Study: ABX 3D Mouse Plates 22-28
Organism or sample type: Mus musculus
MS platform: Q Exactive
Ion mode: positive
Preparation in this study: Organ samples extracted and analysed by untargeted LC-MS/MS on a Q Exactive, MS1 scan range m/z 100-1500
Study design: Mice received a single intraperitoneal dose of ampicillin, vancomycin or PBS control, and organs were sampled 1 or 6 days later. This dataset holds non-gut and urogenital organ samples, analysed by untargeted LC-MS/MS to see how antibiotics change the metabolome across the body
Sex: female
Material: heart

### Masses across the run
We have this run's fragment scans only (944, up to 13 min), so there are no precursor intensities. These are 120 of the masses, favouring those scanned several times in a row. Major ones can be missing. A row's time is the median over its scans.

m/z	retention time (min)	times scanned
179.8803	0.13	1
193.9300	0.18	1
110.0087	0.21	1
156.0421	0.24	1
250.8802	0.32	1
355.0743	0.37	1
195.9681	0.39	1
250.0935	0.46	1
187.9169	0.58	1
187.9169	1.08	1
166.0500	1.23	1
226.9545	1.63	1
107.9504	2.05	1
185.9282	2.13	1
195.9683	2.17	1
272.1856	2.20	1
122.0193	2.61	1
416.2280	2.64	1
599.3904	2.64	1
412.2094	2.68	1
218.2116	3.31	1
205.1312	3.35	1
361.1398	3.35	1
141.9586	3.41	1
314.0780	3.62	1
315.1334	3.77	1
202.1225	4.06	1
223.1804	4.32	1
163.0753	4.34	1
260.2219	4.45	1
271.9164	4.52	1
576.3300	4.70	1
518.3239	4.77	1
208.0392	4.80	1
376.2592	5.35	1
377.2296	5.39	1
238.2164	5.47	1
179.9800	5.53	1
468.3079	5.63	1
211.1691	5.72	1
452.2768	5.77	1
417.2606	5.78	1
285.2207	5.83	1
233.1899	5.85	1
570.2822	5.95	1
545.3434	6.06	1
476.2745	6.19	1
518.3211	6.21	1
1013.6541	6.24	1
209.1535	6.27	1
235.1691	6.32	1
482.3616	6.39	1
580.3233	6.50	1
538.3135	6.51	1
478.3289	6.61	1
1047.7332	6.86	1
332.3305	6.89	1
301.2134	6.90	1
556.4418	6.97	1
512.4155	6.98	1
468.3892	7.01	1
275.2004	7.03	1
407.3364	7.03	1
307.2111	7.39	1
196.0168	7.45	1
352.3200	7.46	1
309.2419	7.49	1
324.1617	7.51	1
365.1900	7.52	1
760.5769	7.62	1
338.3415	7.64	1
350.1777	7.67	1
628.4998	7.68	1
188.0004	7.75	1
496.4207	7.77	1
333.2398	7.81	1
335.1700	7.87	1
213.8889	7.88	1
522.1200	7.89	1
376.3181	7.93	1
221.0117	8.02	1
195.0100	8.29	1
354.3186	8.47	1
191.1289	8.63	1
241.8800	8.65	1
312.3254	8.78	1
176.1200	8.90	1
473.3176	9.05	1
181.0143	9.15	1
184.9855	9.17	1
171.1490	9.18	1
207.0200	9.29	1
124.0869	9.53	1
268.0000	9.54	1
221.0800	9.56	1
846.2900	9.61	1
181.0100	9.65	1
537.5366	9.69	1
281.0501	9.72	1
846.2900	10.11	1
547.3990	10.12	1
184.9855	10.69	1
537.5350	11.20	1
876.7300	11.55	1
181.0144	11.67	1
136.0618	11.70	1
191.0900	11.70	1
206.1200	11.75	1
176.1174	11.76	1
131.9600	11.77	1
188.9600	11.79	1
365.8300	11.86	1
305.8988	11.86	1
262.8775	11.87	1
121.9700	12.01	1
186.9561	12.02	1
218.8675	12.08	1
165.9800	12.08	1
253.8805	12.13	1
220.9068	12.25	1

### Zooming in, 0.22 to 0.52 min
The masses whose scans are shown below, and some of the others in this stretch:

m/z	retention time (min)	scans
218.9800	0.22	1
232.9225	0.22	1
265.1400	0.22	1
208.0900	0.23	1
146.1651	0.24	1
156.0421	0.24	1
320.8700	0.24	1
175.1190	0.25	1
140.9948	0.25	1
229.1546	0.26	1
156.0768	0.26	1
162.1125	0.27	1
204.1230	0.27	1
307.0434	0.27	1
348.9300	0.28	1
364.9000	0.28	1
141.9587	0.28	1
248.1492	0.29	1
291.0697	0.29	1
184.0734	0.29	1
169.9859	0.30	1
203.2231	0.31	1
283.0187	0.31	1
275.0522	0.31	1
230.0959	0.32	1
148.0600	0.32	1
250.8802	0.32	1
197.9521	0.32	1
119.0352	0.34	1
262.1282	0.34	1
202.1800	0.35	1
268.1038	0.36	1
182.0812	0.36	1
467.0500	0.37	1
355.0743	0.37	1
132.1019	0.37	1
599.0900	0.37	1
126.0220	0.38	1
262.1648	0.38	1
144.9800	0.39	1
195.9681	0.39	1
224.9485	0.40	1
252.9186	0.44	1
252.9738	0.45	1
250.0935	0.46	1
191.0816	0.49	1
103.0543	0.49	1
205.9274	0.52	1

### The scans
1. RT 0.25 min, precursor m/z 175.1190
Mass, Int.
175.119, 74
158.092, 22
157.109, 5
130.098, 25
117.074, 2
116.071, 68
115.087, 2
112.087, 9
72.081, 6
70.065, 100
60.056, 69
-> Arginine, C6H14N4O2, [M+H]+, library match (level 2). SMILES N=C(N)NCCCC(N)C(=O)O.
Assigned peaks: 70.065 = C4H8N+; 72.081 = C4H10N+; 112.087 = C5H10N3+; 115.087 = C5H11N2O+; 116.071 = C5H10NO2+; 130.098 = C5H12N3O+; 157.109 = C6H13N4O+; 158.092 = C6H12N3O2+; 175.119 = C6H15N4O2+ (precursor)

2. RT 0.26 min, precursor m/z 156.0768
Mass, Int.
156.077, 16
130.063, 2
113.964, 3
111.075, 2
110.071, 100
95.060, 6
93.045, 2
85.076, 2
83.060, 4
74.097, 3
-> C6H9N3O2, seen as [M+H]+; assigned to histidine, NC(Cc1c[nH]cn1)C(=O)O. Confidence 0.91. Likely class: Carboxylic acids and derivatives.
Assigned peaks: 95.060 = C5H7N2+; 110.071 = C5H8N3+ histidine immonium; 156.077 = C6H10N3O2+ (precursor)
Structure candidates for C6H9N3O2 [M+H]+, most likely first: histidine, NC(Cc1c[nH]cn1)C(=O)O: 91%; not listed: 9%

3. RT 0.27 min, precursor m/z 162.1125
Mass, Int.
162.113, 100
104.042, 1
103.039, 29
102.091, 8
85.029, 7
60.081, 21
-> Composition C7H16NO3+; not identified further. Confidence 1.00.
Assigned peaks: 60.081 = C3H10N+; 85.029 = C4H5O2+; 102.091 = C5H12NO+; 103.039 = C4H7O3+; 162.113 = C7H16NO3+ (precursor)

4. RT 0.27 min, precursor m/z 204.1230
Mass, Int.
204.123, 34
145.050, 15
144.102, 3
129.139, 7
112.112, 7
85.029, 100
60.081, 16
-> Composition C9H18NO4+; not identified further. Confidence 1.00. Likely class: Carboxylic acids and derivatives.
Assigned peaks: 60.081 = C3H10N+; 85.029 = C4H5O2+; 112.112 = C7H14N+; 145.050 = C6H9O4+; 204.123 = C9H18NO4+ (precursor)

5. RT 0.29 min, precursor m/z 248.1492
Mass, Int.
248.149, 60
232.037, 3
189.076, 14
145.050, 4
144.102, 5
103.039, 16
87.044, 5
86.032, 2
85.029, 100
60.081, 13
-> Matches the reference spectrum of CAR 4:0;O: C11H21NO5, ion [M+H]+. Compound class: acylcarnitine.
Assigned peaks: 60.081 = C3H10N+; 85.029 = C4H5O2+; 103.039 = C4H7O3+; 144.102 = C7H14NO2+; 189.076 = C8H13O5+; 248.149 = C11H22NO5+ (precursor)

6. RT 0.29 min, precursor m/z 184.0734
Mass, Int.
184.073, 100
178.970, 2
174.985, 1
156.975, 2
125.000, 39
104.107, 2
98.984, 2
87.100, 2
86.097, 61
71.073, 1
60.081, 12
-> Putatively Phosphocholine (C5H15NO4P, [M]+): C[N+](C)(C)CCOP(=O)(O)O.
Assigned peaks: 60.081 = C3H10N+ protonated trimethylamine; 86.097 = C5H12N+; 98.984 = H4O4P+; 104.107 = C5H14NO+ choline; 125.000 = C2H6O4P+; 184.073 = C5H15NO4P+ (precursor)

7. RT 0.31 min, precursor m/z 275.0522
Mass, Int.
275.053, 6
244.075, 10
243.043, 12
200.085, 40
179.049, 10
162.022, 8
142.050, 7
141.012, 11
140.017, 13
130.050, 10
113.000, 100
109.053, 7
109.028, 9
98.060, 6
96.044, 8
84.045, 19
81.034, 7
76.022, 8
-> Composition C7H16O9P+; not identified further. This scan alone may not settle the call. Some main peaks are unassigned, so the spectrum may be mixed.

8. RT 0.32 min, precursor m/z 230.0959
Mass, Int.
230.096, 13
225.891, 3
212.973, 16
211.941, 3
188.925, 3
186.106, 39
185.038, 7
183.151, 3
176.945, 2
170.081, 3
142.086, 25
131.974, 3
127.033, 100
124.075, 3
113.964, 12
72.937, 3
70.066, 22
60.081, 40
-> Formula C9H16N3O2S, ion [M]+. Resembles Ergothioneine (OC(=O)C(Cc1c[nH]c(=S)[nH]1)[N+](C)(C)C) but not peak for peak; possibly an isomer.
Assigned peaks: 60.081 = C3H10N+; 127.033 = C5H7N2S+; 186.106 = C8H16N3S+; 230.096 = C9H16N3O2S+ (precursor)

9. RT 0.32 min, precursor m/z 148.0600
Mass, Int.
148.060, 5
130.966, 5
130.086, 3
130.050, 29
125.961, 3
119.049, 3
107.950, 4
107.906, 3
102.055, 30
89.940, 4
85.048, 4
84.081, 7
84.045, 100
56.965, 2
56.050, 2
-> [M+H]+ of glutamic acid (C5H9NO4); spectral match. NC(CCC(=O)O)C(=O)O. Belongs to Carboxylic acids and derivatives.
Assigned peaks: 56.050 = C3H6N+; 84.045 = C4H6NO+; 102.055 = C4H8NO2+; 130.050 = C5H8NO3+; 148.060 = C5H10NO4+ (precursor)

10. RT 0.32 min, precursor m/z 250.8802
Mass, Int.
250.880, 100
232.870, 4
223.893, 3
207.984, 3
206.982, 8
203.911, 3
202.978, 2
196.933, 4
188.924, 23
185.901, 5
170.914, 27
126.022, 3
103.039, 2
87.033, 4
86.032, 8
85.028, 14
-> Likely inorganic or metal-containing ion. Confidence 0.65.

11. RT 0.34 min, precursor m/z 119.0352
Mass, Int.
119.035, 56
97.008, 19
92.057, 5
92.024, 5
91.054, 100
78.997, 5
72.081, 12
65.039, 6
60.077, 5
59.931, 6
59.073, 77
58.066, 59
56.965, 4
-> Composition C5H3N4+; not identified further. This ion alone may not settle the call.

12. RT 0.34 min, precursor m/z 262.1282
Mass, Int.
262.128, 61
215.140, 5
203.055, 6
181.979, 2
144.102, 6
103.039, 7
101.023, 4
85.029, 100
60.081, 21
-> CAR 4:1;O2, C11H19NO6, [M+H]+ (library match). Only the carbons, unsaturation and extra oxygens of the chain are known.
Assigned peaks: 60.081 = C3H10N+; 85.029 = C4H5O2+; 101.023 = C4H5O3+; 103.039 = C4H7O3+; 144.102 = C7H14NO2+; 203.055 = C8H11O6+; 262.128 = C11H20NO6+ (precursor)

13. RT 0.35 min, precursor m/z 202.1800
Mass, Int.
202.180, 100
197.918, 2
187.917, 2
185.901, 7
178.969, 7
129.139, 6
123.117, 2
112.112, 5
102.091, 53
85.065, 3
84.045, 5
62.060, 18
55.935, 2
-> Likely 4-Hydroxy-1-(2-hydroxyethyl)-2,2,6,6-tetramethylpiperidine, CC1(C)CC(O)CC(C)(C)N1CCO (C11H23NO2, [M+H]+). Confidence 0.75.
Assigned peaks: 62.060 = C2H8NO+; 84.045 = C4H6NO+; 85.065 = C5H9O+; 102.091 = C5H12NO+; 112.112 = C7H14N+; 202.180 = C11H24NO2+ (precursor)
Structure candidates for C11H23NO2 [M+H]+, most likely first: 4-Hydroxy-1-(2-hydroxyethyl)-2,2,6,6-tetramethylpiperidine, CC1(C)CC(O)CC(C)(C)N1CCO: 75%; 1-(2-hydroxyethyl)-2,2,5,6-tetramethylpiperidin-4-ol, CC1C(O)CC(C)(C)N(CCO)C1C: 4%; 1-(2-hydroxyethyl)-2,2,5,5-tetramethylpiperidin-4-ol, CC1(C)CN(CCO)C(C)(C)CC1O: 4%; not listed: 17%

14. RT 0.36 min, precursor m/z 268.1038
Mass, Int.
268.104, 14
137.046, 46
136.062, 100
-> C10H13N5O4, seen as [M+H]+; assigned to Adenosine, Nc1ncnc2c1ncn2C1OC(CO)C(O)C1O. Confidence 0.92. Likely class: Purine nucleosides.
Assigned peaks: 136.062 = C5H6N5+ protonated adenine; 137.046 = C5H5N4O+; 268.104 = C10H14N5O4+ (precursor)
Structure candidates for C10H13N5O4 [M+H]+, most likely first: Adenosine, Nc1ncnc2c1ncn2C1OC(CO)C(O)C1O: 92%; not listed: 8%

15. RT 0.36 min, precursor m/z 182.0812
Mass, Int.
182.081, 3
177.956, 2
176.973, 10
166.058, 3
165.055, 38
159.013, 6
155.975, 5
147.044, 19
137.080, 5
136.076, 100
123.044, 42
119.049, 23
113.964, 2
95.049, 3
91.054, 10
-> Neutral formula C9H11NO3 ([M+H]+); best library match Tyrosine, SMILES NC(Cc1ccc(O)cc1)C(=O)O.
Assigned peaks: 91.054 = C7H7+; 95.049 = C6H7O+; 119.049 = C8H7O+; 123.044 = C7H7O2+; 136.076 = C8H10NO+; 147.044 = C9H7O2+; 165.055 = C9H9O3+; 182.081 = C9H12NO3+ (precursor)

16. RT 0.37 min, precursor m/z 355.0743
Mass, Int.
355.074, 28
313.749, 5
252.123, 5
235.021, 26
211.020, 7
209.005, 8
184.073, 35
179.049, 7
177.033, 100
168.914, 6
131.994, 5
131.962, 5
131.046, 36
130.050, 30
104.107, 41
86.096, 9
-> No confident match or formula.

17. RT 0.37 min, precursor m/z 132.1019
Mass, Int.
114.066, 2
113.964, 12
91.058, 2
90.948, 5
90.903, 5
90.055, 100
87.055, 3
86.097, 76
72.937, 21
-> C6H14NO2+; most likely C6H13NO2 as [M+H]+. No structure assigned. Confidence 0.99.
Assigned peaks: 86.097 = C5H12N+; 90.055 = C3H8NO2+
Structure candidates for C6H13NO2 [M+H]+, most likely first: 2-(propan-2-ylamino)propanoic acid, CC(C)NC(C)C(=O)O: 26%; Leucine, CC(C)CC(N)C(=O)O: 7%; not listed: 67%

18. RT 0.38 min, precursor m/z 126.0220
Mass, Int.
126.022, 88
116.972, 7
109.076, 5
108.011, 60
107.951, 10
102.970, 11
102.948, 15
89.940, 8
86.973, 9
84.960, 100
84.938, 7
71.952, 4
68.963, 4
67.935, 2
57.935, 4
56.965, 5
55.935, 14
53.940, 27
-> C2H7NO3S, seen as [M+H]+; assigned to Taurine, NCCS(=O)(=O)O. Some main peaks are unassigned, so the spectrum may be mixed.

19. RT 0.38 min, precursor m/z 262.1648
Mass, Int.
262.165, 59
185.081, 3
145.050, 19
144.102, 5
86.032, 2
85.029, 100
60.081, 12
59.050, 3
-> Level 3: CAR 5:0;O | C12H23NO5 | [M+H]+. The places of the oxygens and of any double bond are not determined.
Assigned peaks: 60.081 = C3H10N+; 85.029 = C4H5O2+; 144.102 = C7H14NO2+; 145.050 = C6H9O4+; 262.165 = C12H24NO5+ (precursor)

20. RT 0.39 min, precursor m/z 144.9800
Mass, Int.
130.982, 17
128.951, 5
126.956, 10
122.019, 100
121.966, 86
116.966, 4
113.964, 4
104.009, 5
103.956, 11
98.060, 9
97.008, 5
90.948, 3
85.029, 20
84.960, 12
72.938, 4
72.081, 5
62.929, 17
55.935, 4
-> Likely inorganic or metal-containing ion. Confidence 0.80.

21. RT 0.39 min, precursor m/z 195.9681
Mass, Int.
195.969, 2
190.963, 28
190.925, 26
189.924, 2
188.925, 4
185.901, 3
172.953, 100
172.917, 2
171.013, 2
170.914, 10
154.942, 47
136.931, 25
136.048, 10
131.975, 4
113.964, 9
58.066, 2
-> Likely inorganic or metal-containing ion. Confidence 0.80.

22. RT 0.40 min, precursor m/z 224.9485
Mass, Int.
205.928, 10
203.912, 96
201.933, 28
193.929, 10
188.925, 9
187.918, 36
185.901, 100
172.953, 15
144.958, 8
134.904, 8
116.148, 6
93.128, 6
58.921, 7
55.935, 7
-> Likely inorganic or metal-containing ion. Confidence 0.80.

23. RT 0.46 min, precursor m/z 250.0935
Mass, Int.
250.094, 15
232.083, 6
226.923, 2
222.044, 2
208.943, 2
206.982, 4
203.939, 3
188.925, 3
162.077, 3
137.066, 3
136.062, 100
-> Composition C10H12N5O3+; not identified further. Confidence 1.00.
Assigned peaks: 136.062 = C5H6N5+; 232.083 = C10H10N5O2+; 250.094 = C10H12N5O3+ (precursor)

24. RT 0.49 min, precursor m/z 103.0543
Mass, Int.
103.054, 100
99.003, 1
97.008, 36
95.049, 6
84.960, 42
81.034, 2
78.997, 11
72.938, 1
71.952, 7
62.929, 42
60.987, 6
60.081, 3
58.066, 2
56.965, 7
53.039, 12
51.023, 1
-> Composition C8H7+; not identified further. This scan alone may not settle the call. Some main peaks are unassigned, so the spectrum may be mixed.

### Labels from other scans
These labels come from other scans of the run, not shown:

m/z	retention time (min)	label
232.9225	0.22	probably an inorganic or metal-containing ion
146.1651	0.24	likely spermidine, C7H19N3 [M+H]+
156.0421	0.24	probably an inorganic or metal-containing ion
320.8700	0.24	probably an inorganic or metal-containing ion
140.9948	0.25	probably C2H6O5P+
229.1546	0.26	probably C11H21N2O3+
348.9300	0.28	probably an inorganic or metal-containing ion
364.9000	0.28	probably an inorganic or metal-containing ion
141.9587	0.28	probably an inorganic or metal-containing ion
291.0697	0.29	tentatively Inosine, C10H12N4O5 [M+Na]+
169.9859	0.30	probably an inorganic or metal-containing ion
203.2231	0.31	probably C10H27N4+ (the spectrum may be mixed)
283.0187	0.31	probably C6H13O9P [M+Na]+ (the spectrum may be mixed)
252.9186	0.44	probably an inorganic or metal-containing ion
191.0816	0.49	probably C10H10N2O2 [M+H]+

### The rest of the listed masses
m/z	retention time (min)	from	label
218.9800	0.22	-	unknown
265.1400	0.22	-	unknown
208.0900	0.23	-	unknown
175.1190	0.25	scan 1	putatively Arginine, C6H14N4O2 [M+H]+
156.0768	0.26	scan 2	histidine, C6H9N3O2 [M+H]+
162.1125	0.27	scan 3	C7H16NO3+
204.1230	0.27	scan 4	C9H18NO4+
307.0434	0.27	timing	probably [M+K]+ of the molecule that gives 291.0697 (tentatively Inosine)
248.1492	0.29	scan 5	putatively CAR 4:0;O, C11H21NO5 [M+H]+
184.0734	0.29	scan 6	putatively Phosphocholine, C5H15NO4P [M]+
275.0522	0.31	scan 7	probably C7H16O9P+ (the spectrum may be mixed)
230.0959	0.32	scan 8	tentatively Ergothioneine or an isomer, C9H16N3O2S [M]+
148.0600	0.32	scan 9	putatively glutamic acid, C5H9NO4 [M+H]+
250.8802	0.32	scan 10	probably an inorganic or metal-containing ion
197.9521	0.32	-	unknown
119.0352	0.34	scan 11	probably C5H3N4+
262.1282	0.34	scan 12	putatively CAR 4:1;O2, C11H19NO6 [M+H]+
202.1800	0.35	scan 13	likely 4-Hydroxy-1-(2-hydroxyethyl)-2,2,6,6-tetramethylpiperidine, C11H23NO2 [M+H]+, usually a lab contaminant
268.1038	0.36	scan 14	Adenosine, C10H13N5O4 [M+H]+
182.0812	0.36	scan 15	putatively Tyrosine, C9H11NO3 [M+H]+
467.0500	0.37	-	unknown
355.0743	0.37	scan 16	unknown
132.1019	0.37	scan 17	probably C6H13NO2 [M+H]+
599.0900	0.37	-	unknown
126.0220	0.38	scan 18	likely Taurine, C2H7NO3S [M+H]+ (the spectrum may be mixed)
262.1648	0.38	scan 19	CAR 5:0;O, C12H23NO5 [M+H]+
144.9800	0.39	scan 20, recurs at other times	probably an inorganic or metal-containing ion (perhaps background, or a peak's tail)
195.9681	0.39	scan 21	probably an inorganic or metal-containing ion
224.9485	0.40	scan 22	probably an inorganic or metal-containing ion
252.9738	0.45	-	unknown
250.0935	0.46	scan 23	C10H12N5O3+
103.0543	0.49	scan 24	probably C8H7+ (the spectrum may be mixed)
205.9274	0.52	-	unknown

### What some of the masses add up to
- At 0.29 min, 2 masses probably come from one molecule, tentatively Inosine (C10H12N4O5): 291.0697 [M+Na]+ and 307.0434 [M+K]+.